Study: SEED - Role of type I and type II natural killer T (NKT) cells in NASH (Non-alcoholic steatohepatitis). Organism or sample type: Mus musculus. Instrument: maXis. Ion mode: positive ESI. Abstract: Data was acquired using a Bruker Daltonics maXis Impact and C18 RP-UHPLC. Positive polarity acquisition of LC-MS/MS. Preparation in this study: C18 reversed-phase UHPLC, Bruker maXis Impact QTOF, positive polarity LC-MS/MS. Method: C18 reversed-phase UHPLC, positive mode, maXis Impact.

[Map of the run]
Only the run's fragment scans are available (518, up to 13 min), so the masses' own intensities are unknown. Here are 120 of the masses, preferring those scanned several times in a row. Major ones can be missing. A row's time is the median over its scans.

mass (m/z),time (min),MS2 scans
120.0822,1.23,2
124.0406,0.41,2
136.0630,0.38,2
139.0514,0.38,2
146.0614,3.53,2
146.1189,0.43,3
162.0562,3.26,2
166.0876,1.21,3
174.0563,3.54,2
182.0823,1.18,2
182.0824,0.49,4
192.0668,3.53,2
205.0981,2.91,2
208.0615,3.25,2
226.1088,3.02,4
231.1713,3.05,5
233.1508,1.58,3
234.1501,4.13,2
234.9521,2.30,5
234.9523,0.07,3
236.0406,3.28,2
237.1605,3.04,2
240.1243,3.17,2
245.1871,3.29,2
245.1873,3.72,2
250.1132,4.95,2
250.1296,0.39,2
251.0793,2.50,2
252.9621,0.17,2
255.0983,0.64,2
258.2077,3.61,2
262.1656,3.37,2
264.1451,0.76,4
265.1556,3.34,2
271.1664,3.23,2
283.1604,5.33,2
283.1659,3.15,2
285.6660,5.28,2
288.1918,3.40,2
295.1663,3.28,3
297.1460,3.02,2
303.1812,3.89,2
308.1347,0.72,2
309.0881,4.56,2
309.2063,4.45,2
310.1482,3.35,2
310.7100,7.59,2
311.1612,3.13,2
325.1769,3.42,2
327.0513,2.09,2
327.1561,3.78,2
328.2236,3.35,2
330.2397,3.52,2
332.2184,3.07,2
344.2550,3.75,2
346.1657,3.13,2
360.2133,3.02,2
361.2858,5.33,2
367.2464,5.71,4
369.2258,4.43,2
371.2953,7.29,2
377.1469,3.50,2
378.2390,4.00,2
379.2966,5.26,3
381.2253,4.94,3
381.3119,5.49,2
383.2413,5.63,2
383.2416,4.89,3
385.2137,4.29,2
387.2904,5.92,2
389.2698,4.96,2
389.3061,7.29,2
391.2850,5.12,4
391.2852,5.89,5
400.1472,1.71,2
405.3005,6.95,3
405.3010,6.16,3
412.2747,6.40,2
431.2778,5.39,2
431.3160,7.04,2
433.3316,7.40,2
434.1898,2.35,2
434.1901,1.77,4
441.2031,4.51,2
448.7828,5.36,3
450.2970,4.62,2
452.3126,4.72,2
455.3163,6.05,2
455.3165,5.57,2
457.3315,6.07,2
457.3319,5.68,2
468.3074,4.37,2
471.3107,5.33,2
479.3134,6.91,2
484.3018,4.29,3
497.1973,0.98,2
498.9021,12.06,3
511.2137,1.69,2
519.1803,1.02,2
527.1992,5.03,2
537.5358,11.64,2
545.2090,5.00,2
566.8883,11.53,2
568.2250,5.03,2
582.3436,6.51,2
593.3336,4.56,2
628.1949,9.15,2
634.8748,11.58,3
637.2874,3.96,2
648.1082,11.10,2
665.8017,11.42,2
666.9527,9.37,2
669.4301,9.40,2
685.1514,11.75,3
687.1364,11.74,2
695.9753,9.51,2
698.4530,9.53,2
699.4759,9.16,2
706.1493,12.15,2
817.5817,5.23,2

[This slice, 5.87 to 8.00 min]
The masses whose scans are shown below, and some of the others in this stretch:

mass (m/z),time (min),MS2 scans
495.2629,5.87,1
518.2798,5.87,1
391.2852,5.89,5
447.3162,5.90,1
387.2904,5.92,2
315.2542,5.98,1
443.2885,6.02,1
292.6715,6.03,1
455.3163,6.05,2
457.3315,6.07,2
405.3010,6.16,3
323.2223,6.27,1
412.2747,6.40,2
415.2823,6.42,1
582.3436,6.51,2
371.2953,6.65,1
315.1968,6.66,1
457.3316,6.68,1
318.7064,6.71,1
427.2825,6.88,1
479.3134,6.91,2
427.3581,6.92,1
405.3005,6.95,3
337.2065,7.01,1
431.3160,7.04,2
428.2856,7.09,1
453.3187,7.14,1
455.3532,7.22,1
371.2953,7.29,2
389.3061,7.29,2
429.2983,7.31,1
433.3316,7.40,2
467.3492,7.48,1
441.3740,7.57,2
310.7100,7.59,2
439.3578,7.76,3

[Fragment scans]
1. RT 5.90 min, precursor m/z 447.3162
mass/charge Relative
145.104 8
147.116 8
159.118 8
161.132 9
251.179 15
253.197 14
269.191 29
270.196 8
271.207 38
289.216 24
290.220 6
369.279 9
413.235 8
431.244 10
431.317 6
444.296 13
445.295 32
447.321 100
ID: No confident match or formula.

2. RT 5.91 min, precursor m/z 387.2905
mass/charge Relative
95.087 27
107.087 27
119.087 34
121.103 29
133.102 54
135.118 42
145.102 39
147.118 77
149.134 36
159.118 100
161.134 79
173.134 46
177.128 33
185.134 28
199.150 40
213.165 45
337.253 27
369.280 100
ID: Likely COC(=O)CCC(C)C1CCC2C3C(O)C(O)C4CC(O)CCC4(C)C3CCC12C or a close isomer (C25H42O5, [M+H-2H2O]+). Class: Steroids and steroid derivatives.
Fragment ions:
- 369.280 C25H37O2+ (H2O lost)
- 337.253 C24H33O+
- 213.165 C16H21+ (C9H18O3 lost)
- 199.150 C15H19+ (C10H20O3 lost)
- 185.134 C14H17+
- 177.128 C12H17O+
- 173.134 C13H17+
- 161.134 C12H17+
- 159.118 C12H15+
- 149.134 C11H17+
- 147.118 C11H15+
- 145.102 C11H13+
- 135.118 C10H15+
- 133.102 C10H13+
- 121.103 C9H13+
- 119.087 C9H11+
- 107.087 C8H11+
- 95.087 C7H11+
Possible structures (probability):
- COC(=O)CCC(C)C1CCC2C3C(O)C(O)C4CC(O)CCC4(C)C3CCC12C as [M+H-2H2O]+, p=23%
- COC(=O)CCC(C)C1CCC2C3C(O)CC4(O)CC(O)CCC4(C)C3CCC12C as [M+H-2H2O]+, p=8%
- COC(=O)CCC(C)C1CCC2C3CC(=O)C4CC(O)CCC4(C)C3CCC12C as [M+H-H2O]+, p=4%
- not listed, p=65%

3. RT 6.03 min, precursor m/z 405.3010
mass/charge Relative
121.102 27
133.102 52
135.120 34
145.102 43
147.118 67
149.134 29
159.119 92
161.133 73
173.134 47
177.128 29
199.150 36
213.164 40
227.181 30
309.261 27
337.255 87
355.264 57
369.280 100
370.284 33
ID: The ion is C25H41O4+. Class: Steroids and steroid derivatives.
Fragment ions:
- 369.280 C25H37O2+ (2 H2O lost)
- 355.264 C24H35O2+
- 337.255 C24H33O+
- 309.261 C23H33+
- 227.181 C17H23+ (C8H18O4 lost)
- 213.164 C16H21+ (C9H20O4 lost)
- 199.150 C15H19+
- 177.128 C12H17O+
- 173.134 C13H17+
- 161.133 C12H17+
- 159.119 C12H15+
- 149.134 C11H17+
- 147.118 C11H15+
- 145.102 C11H13+
- 135.120 C10H15+
- 133.102 C10H13+
- 121.102 C9H13+

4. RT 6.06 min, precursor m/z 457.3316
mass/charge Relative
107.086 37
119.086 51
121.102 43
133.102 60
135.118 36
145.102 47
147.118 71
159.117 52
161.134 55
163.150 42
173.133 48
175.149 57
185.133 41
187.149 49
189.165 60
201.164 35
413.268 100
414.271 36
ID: The ion is C29H45O4+.
Fragment ions:
- 201.164 C15H21+
- 189.165 C14H21+
- 187.149 C14H19+
- 185.133 C14H17+
- 175.149 C13H19+
- 173.133 C13H17+
- 163.150 C12H19+
- 161.134 C12H17+
- 159.117 C12H15+
- 147.118 C11H15+
- 145.102 C11H13+
- 135.118 C10H15+
- 133.102 C10H13+
- 121.102 C9H13+
- 119.086 C9H11+
- 107.086 C8H11+
Possible structures for C29H44O4 [M+H]+ (probability):
- 30-Norhederagenin, C=C1CCC2(C(=O)O)CCC3(C)C(=CCC4C5(C)CCC(O)C(C)(CO)C5CCC43C)C2C1, p=14%
- not listed, p=86%

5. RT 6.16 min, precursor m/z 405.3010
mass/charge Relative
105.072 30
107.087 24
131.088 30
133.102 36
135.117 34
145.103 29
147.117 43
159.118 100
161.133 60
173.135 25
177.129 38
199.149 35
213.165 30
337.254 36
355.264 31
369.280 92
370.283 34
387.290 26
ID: The ion is C25H41O4+. Class: Steroids and steroid derivatives.
Fragment ions:
- 387.290 C25H39O3+ (H2O lost)
- 369.280 C25H37O2+ (2 H2O lost)
- 355.264 C24H35O2+
- 337.254 C24H33O+
- 213.165 C16H21+ (C9H20O4 lost)
- 199.149 C15H19+
- 177.129 C12H17O+
- 173.135 C13H17+
- 161.133 C12H17+
- 159.118 C12H15+
- 147.117 C11H15+
- 145.103 C11H13+
- 135.117 C10H15+
- 133.102 C10H13+
- 131.088 C10H11+
- 107.087 C8H11+
- 105.072 C8H9+

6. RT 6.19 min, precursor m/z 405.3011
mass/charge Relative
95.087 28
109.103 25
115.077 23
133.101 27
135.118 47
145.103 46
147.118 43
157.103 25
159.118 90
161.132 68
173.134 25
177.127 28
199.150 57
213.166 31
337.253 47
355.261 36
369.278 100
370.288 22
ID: The ion is C25H41O4+. Class: Steroids and steroid derivatives.
Fragment ions:
- 369.278 C25H37O2+ (2 H2O lost)
- 337.253 C24H33O+
- 213.166 C16H21+ (C9H20O4 lost)
- 199.150 C15H19+
- 177.127 C12H17O+
- 173.134 C13H17+
- 161.132 C12H17+
- 159.118 C12H15+
- 157.103 C12H13+
- 147.118 C11H15+
- 145.103 C11H13+
- 135.118 C10H15+
- 133.101 C10H13+
- 115.077 C6H11O2+
- 109.103 C8H13+
- 95.087 C7H11+

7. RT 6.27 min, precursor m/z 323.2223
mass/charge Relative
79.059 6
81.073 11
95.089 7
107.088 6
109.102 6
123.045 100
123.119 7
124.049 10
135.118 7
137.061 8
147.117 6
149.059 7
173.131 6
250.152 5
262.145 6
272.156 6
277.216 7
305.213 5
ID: Ion C19H31O4+, likely [M+H]+ of C19H30O4; structure open.
Fragment ions:
- 305.213 C19H29O3+ (H2O lost)
- 277.216 C18H29O2+ (CH2O2 lost)
- 147.117 C11H15+ (C8H16O4 lost)
- 137.061 C8H9O2+ (C11H22O2 lost)
- 135.118 C10H15+ (C9H16O4 lost)
- 123.119 C9H15+
- 123.045 C7H7O2+
- 109.102 C8H13+
- 107.088 C8H11+

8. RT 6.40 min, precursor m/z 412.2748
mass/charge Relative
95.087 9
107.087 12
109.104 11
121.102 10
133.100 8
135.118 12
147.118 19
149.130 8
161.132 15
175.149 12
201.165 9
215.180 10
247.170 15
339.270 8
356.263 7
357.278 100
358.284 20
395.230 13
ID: Small ions: 135.118 C10H15+, 109.104 C8H13+, 107.087 C8H11+, 95.087 C7H11+.

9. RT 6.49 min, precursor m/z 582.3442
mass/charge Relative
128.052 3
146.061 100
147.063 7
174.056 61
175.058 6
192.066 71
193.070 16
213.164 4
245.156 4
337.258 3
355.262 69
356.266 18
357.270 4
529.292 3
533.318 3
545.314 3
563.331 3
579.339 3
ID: Ion C34H48NO7+, likely [M+H]+ of C34H47NO7; structure open. This scan alone may not settle the call.
Fragment ions:
- 355.262 C24H35O2+
- 192.066 C10H10NO3+
- 174.056 C10H8NO2+
- 146.061 C9H8NO+
Possible structures for C34H47NO7 [M+H]+ (probability):
- CC(CCC(=O)O)C1CCC2C3C(O)CC4CC(OC(=O)CC5C(=O)Nc6ccccc65)CCC4(C)C3CC(O)C12C (in silico), p=18%
- not listed, p=82%

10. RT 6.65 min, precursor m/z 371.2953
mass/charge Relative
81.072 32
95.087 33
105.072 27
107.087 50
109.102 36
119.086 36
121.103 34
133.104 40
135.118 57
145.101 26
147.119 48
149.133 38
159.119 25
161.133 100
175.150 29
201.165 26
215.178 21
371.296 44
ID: Likely Methyl Deoxycholate, COC(=O)CCC(C)C1CCC2C3CCC4CC(O)CCC4(C)C3CC(O)C12C or a close isomer (C25H42O4, [M+H-2H2O]+). Class: Steroids and steroid derivatives.
Fragment ions:
- 371.296 precursor
- 201.165 C15H21+ (C10H18O2 lost)
- 175.150 C13H19+ (C12H20O2 lost)
- 161.133 C12H17+
- 159.119 C12H15+
- 149.133 C11H17+
- 147.119 C11H15+
- 145.101 C11H13+
- 135.118 C10H15+
- 133.104 C10H13+
- 121.103 C9H13+
- 119.086 C9H11+
- 109.102 C8H13+
- 107.087 C8H11+
- 105.072 C8H9+
- 95.087 C7H11+
- 81.072 C6H9+
Possible structures (probability):
- Methyl Deoxycholate, COC(=O)CCC(C)C1CCC2C3CCC4CC(O)CCC4(C)C3CC(O)C12C as [M+H-2H2O]+, p=47%
- COC(=O)CCC(C)C1CCC2C3C(O)CC4CC(O)CCC4(C)C3CCC12C as [M+H-2H2O]+, p=6%
- COC(=O)CCC(C)C1CCC2C3CCC4C=CCCC4(C)C3CC(O)C12C as [M+H-H2O]+, p=5%
- COC(=O)CCC(C)C1CCC2C3CCC4CC(O)CCC4(C)C3C(O)CC12C as [M+H-2H2O]+, p=5%
- CC(CCC(=O)O)C1(C)CCC2C3C(O)CC4CC(O)CCC4(C)C3CCC21C as [M+H-2H2O]+, p=3%
- not listed, p=34%

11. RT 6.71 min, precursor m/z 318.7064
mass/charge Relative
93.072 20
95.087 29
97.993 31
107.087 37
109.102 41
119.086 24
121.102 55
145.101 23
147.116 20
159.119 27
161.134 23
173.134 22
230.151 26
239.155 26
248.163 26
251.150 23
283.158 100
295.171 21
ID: Small ions: 109.102 C8H13+, 107.087 C8H11+, 95.087 C7H11+, 93.072 C7H9+.

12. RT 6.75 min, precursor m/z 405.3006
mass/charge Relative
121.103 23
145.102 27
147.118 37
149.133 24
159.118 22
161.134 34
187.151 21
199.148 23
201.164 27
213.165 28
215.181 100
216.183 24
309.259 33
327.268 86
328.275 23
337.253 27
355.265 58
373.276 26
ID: [M+H]+ of C25H40O4. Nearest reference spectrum methyl (3alpha)-3-hydroxy-12-oxocholan-24-oate, COC(=O)CCC(C)C1CCC2C3CCC4CC(O)CCC4(C)C3CC(=O)C12C; the fit is partial, so an isomer is as likely. Compound class: Lipids and lipid-like molecules / Steroids and steroid derivatives.
Fragment ions:
- 373.276 C24H37O3+ (CH4O lost)
- 355.265 C24H35O2+
- 337.253 C24H33O+
- 327.268 C23H35O+ (C2H6O3 lost)
- 309.259 C23H33+
- 215.181 C16H23+ (C9H18O4 lost)
- 213.165 C16H21+ (C9H20O4 lost)
- 201.164 C15H21+
- 199.148 C15H19+
- 187.151 C14H19+
- 161.134 C12H17+
- 159.118 C12H15+
- 149.133 C11H17+
- 147.118 C11H15+
- 145.102 C11H13+
- 121.103 C9H13+

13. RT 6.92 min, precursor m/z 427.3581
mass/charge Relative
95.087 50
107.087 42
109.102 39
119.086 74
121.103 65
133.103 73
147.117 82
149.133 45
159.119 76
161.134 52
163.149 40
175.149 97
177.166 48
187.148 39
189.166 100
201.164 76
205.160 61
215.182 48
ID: The ion is C29H47O2+.
Fragment ions:
- 215.182 C16H23+
- 205.160 C14H21O+
- 201.164 C15H21+
- 189.166 C14H21+
- 187.148 C14H19+
- 177.166 C13H21+
- 175.149 C13H19+
- 163.149 C12H19+
- 161.134 C12H17+
- 159.119 C12H15+
- 149.133 C11H17+
- 147.117 C11H15+
- 133.103 C10H13+
- 121.103 C9H13+
- 119.086 C9H11+
- 109.102 C8H13+
- 107.087 C8H11+
- 95.087 C7H11+

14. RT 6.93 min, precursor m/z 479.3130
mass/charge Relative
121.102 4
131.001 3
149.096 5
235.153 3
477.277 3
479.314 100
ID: Ion C29H44NaO4+, likely [M+Na]+ of C29H44O4; structure open. This ion alone may not settle the call.
Fragment ions:
- 479.314 precursor
- 121.102 C9H13+

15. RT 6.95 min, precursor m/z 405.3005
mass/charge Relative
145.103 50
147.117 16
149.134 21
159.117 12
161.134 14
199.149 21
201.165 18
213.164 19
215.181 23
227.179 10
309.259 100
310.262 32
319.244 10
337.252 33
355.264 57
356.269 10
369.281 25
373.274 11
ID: Neutral formula C25H40O4 ([M+H]+); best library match methyl (3alpha)-3-hydroxy-12-oxocholan-24-oate, SMILES C1C(=O)C2(C)C(C(C)CCC(=O)OC)CCC2C2CCC3CC(O)CCC3(C)C12. (Lipids and lipid-like molecules / Steroids and steroid derivatives).
Fragment ions:
- 373.274 C24H37O3+ (CH4O lost)
- 369.281 C25H37O2+ (2 H2O lost)
- 355.264 C24H35O2+
- 337.252 C24H33O+
- 319.244 C24H31+
- 309.259 C23H33+
- 227.179 C17H23+ (C8H18O4 lost)
- 215.181 C16H23+ (C9H18O4 lost)
- 213.164 C16H21+ (C9H20O4 lost)
- 201.165 C15H21+
- 199.149 C15H19+
- 161.134 C12H17+
- 159.117 C12H15+
- 149.134 C11H17+
- 147.117 C11H15+
- 145.103 C11H13+

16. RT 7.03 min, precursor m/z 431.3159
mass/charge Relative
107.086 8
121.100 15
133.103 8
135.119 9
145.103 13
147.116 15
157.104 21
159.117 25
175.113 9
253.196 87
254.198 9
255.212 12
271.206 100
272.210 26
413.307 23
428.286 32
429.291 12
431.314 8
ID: Ion C27H43O4+, likely [M+H]+ of C27H42O4; structure open. Class: Steroids and steroid derivatives.
Fragment ions:
- 413.307 C27H41O3+ (H2O lost)
- 271.206 C19H27O+ (C8H16O3 lost)
- 255.212 C19H27+ (C8H16O4 lost)
- 253.196 C19H25+ (C8H18O4 lost)
- 175.113 C12H15O+
- 159.117 C12H15+
- 157.104 C12H13+
- 145.103 C11H13+
- 135.119 C10H15+
- 133.103 C10H13+
- 107.086 C8H11+
Possible structures for C27H42O4 [M+H]+ (probability):
- Isonarthogenin, CC1C2C(CC3C4CC=C5CC(O)CCC5(C)C4CCC32C)OC12CCC(CO)CO2, p=5%
- CC1C2C(CC3C4CCC5CC(O)CCC5(C)C4C=CC32C)OC12CCC(C)(O)CO2, p=5%
- CC(C=O)CCC1(O)OC2CC3C4CC=C5CC(O)CCC5(C)C4CCC3(C)C2C1C, p=4%
- Nuatigenin, CC1C2C(CC3C4CC=C5CC(O)CCC5(C)C4CCC32C)OC12CCC(C)(CO)O2, p=3%
- CC(CCC1OC2CC3C4CC=C5CC(O)CCC5(C)C4CCC3(C)C2C1C)C(=O)O, p=3%
- not listed, p=80%

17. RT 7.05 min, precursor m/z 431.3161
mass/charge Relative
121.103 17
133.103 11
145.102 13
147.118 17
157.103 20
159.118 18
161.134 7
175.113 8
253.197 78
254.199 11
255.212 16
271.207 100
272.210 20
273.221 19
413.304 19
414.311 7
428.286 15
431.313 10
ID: Ion C27H43O4+, likely [M+H]+ of C27H42O4; structure open. Class: Steroids and steroid derivatives.
Fragment ions:
- 413.304 C27H41O3+ (H2O lost)
- 273.221 C19H29O+ (C8H14O3 lost)
- 271.207 C19H27O+ (C8H16O3 lost)
- 255.212 C19H27+ (C8H16O4 lost)
- 253.197 C19H25+ (C8H18O4 lost)
- 175.113 C12H15O+
- 161.134 C12H17+
- 159.118 C12H15+
- 157.103 C12H13+
- 147.118 C11H15+
- 145.102 C11H13+
- 133.103 C10H13+
- 121.103 C9H13+

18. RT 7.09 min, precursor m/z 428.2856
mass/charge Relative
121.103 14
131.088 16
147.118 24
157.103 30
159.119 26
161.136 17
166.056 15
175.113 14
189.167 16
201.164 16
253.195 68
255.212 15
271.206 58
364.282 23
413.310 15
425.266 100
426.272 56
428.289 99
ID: Small ions: 159.119 C12H15+, 121.103 C9H13+.

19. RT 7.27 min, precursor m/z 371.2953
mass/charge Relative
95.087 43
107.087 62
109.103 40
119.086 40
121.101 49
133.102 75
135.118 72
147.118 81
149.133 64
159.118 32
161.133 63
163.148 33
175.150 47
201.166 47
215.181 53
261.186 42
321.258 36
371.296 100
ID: The ion is C25H39O2+. Class: Steroids and steroid derivatives.
Fragment ions:
- 371.296 precursor
- 321.258 C24H33+
- 261.186 C17H25O2+ (C8H14 lost)
- 215.181 C16H23+ (C9H16O2 lost)
- 201.166 C15H21+ (C10H18O2 lost)
- 175.150 C13H19+ (C12H20O2 lost)
- 161.133 C12H17+
- 159.118 C12H15+
- 149.133 C11H17+
- 147.118 C11H15+
- 135.118 C10H15+
- 133.102 C10H13+
- 121.101 C9H13+
- 119.086 C9H11+
- 109.103 C8H13+
- 107.087 C8H11+
- 95.087 C7H11+

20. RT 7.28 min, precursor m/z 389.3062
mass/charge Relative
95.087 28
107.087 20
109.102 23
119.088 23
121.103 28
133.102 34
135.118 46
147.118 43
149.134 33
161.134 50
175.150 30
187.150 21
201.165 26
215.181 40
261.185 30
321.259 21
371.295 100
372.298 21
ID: The ion is C25H41O3+. Class: Steroids and steroid derivatives.
Fragment ions:
- 371.295 C25H39O2+ (H2O lost)
- 321.259 C24H33+
- 261.185 C17H25O2+ (C8H16O lost)
- 215.181 C16H23+ (C9H18O3 lost)
- 201.165 C15H21+ (C10H20O3 lost)
- 187.150 C14H19+
- 175.150 C13H19+
- 161.134 C12H17+
- 149.134 C11H17+
- 147.118 C11H15+
- 135.118 C10H15+
- 133.102 C10H13+
- 121.103 C9H13+
- 119.088 C9H11+
- 109.102 C8H13+
- 107.087 C8H11+
- 95.087 C7H11+
Possible structures for C25H42O4 [M+H-H2O]+ (probability):
- Methyl Deoxycholate, COC(=O)CCC(C)C1CCC2C3CCC4CC(O)CCC4(C)C3CC(O)C12C, p=23%
- COC1CCC2(C)C(CCC3C2CC(O)C2(C)C(C(C)CCC(=O)O)CCC32)C1, p=3%
- not listed, p=74%

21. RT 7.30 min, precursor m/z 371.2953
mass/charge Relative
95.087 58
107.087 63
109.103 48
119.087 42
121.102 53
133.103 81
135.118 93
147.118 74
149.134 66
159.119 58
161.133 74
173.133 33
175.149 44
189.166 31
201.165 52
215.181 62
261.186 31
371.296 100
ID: The ion is C25H39O2+. Class: Steroids and steroid derivatives.
Fragment ions:
- 371.296 precursor
- 261.186 C17H25O2+ (C8H14 lost)
- 215.181 C16H23+ (C9H16O2 lost)
- 201.165 C15H21+ (C10H18O2 lost)
- 189.166 C14H21+ (C11H18O2 lost)
- 175.149 C13H19+ (C12H20O2 lost)
- 173.133 C13H17+ (C12H22O2 lost)
- 161.133 C12H17+
- 159.119 C12H15+
- 149.134 C11H17+
- 147.118 C11H15+
- 135.118 C10H15+
- 133.103 C10H13+
- 121.102 C9H13+
- 119.087 C9H11+
- 109.103 C8H13+
- 107.087 C8H11+
- 95.087 C7H11+

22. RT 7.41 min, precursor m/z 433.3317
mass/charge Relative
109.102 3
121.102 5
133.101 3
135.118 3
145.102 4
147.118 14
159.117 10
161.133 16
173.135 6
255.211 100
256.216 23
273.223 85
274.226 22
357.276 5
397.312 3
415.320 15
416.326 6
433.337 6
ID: [M+H]+ of C27H44O4; a weak lead is Barbourgenin, CC1C2C(CC3C4CCC5CC(O)CCC5(C)C4CCC32C)OC12CCC(CO)CO2 or something close to it.
Fragment ions:
- 433.337 precursor
- 415.320 C27H43O3+ (H2O lost)
- 273.223 C19H29O+ (C8H16O3 lost)
- 255.211 C19H27+ (C8H18O4 lost)
- 173.135 C13H17+
- 161.133 C12H17+
- 159.117 C12H15+
- 147.118 C11H15+
- 121.102 C9H13+

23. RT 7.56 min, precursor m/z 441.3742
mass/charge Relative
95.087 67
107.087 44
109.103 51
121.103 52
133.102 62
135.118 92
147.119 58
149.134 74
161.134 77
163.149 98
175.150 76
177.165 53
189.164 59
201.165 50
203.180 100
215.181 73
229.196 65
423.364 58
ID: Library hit: Soyaspongenol C; C30H48O2; [M+H]+; CC1(C)C=CC2(C)CCC3(C)C(=CCC4C5(C)CCC(O)C(C)(CO)C5CCC43C)C2C1. Belongs to Lipids and lipid-like molecules > Prenol lipids.
Fragment ions:
- 423.364 C30H47O+ (H2O lost)
- 229.196 C17H25+
- 215.181 C16H23+
- 203.180 C15H23+
- 201.165 C15H21+
- 189.164 C14H21+
- 177.165 C13H21+
- 175.150 C13H19+
- 163.149 C12H19+
- 161.134 C12H17+
- 149.134 C11H17+
- 147.119 C11H15+
- 135.118 C10H15+
- 133.102 C10H13+
- 121.103 C9H13+
- 109.103 C8H13+
- 107.087 C8H11+
- 95.087 C7H11+

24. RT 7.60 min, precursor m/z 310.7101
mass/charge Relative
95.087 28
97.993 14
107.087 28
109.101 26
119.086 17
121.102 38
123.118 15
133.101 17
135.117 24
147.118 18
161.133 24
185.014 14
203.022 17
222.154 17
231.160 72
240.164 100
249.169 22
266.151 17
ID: Small ions: 107.087 C8H11+, 95.087 C7H11+.

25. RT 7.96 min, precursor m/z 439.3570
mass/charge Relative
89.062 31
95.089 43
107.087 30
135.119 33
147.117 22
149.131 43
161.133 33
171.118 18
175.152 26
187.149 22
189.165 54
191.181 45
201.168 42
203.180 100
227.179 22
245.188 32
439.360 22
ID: The ion is C30H47O2+.
Fragment ions:
- 439.360 precursor
- 227.179 C17H23+
- 203.180 C15H23+
- 191.181 C14H23+
- 189.165 C14H21+
- 187.149 C14H19+
- 171.118 C13H15+
- 161.133 C12H17+
- 147.117 C11H15+
- 135.119 C10H15+
- 107.087 C8H11+

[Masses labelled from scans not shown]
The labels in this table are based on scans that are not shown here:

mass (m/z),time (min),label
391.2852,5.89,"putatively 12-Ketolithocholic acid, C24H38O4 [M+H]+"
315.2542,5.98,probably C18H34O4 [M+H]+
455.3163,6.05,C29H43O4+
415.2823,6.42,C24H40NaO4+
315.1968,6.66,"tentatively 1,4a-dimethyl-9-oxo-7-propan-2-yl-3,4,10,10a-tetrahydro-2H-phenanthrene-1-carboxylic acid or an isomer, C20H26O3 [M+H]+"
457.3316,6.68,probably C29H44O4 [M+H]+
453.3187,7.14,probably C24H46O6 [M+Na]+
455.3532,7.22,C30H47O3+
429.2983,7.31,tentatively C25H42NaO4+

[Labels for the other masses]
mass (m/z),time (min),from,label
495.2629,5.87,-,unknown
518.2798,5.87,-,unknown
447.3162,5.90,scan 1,unknown
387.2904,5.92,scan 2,"likely COC(=O)CCC(C)C1CCC2C3C(O)C(O)C4CC(O)CCC4(C)C3CCC12C or an isomer, C25H42O5 [M+H-2H2O]+"
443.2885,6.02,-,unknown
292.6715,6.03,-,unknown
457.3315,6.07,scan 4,C29H45O4+
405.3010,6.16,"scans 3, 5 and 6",C25H41O4+
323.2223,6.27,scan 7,probably C19H30O4 [M+H]+
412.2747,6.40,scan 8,unknown
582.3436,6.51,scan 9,probably C34H47NO7 [M+H]+
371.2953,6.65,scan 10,"likely Methyl Deoxycholate or an isomer, C25H42O4 [M+H-2H2O]+"
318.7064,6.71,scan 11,unknown
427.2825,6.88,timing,probably [M+Na]+ of the molecule that gives 405.3005 (C25H40O4)
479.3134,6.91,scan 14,probably C29H44O4 [M+Na]+
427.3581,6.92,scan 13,C29H47O2+
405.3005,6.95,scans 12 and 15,"putatively methyl (3alpha)-3-hydroxy-12-oxocholan-24-oate, C25H40O4 [M+H]+"
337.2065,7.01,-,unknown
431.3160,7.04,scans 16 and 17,probably C27H42O4 [M+H]+
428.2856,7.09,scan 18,unknown
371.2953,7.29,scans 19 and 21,C25H39O2+
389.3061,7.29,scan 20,C25H41O3+
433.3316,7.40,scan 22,"tentatively Barbourgenin or an isomer, C27H44O4 [M+H]+"
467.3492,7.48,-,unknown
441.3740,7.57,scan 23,"putatively Soyaspongenol C, C30H48O2 [M+H]+"
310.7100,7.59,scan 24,unknown
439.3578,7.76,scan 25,C30H47O2+

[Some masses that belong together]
- At 6.95 min, 2 masses probably come from one molecule, putatively methyl (3alpha)-3-hydroxy-12-oxocholan-24-oate (C25H40O4): 405.3005 [M+H]+ and 427.2825 [M+Na]+.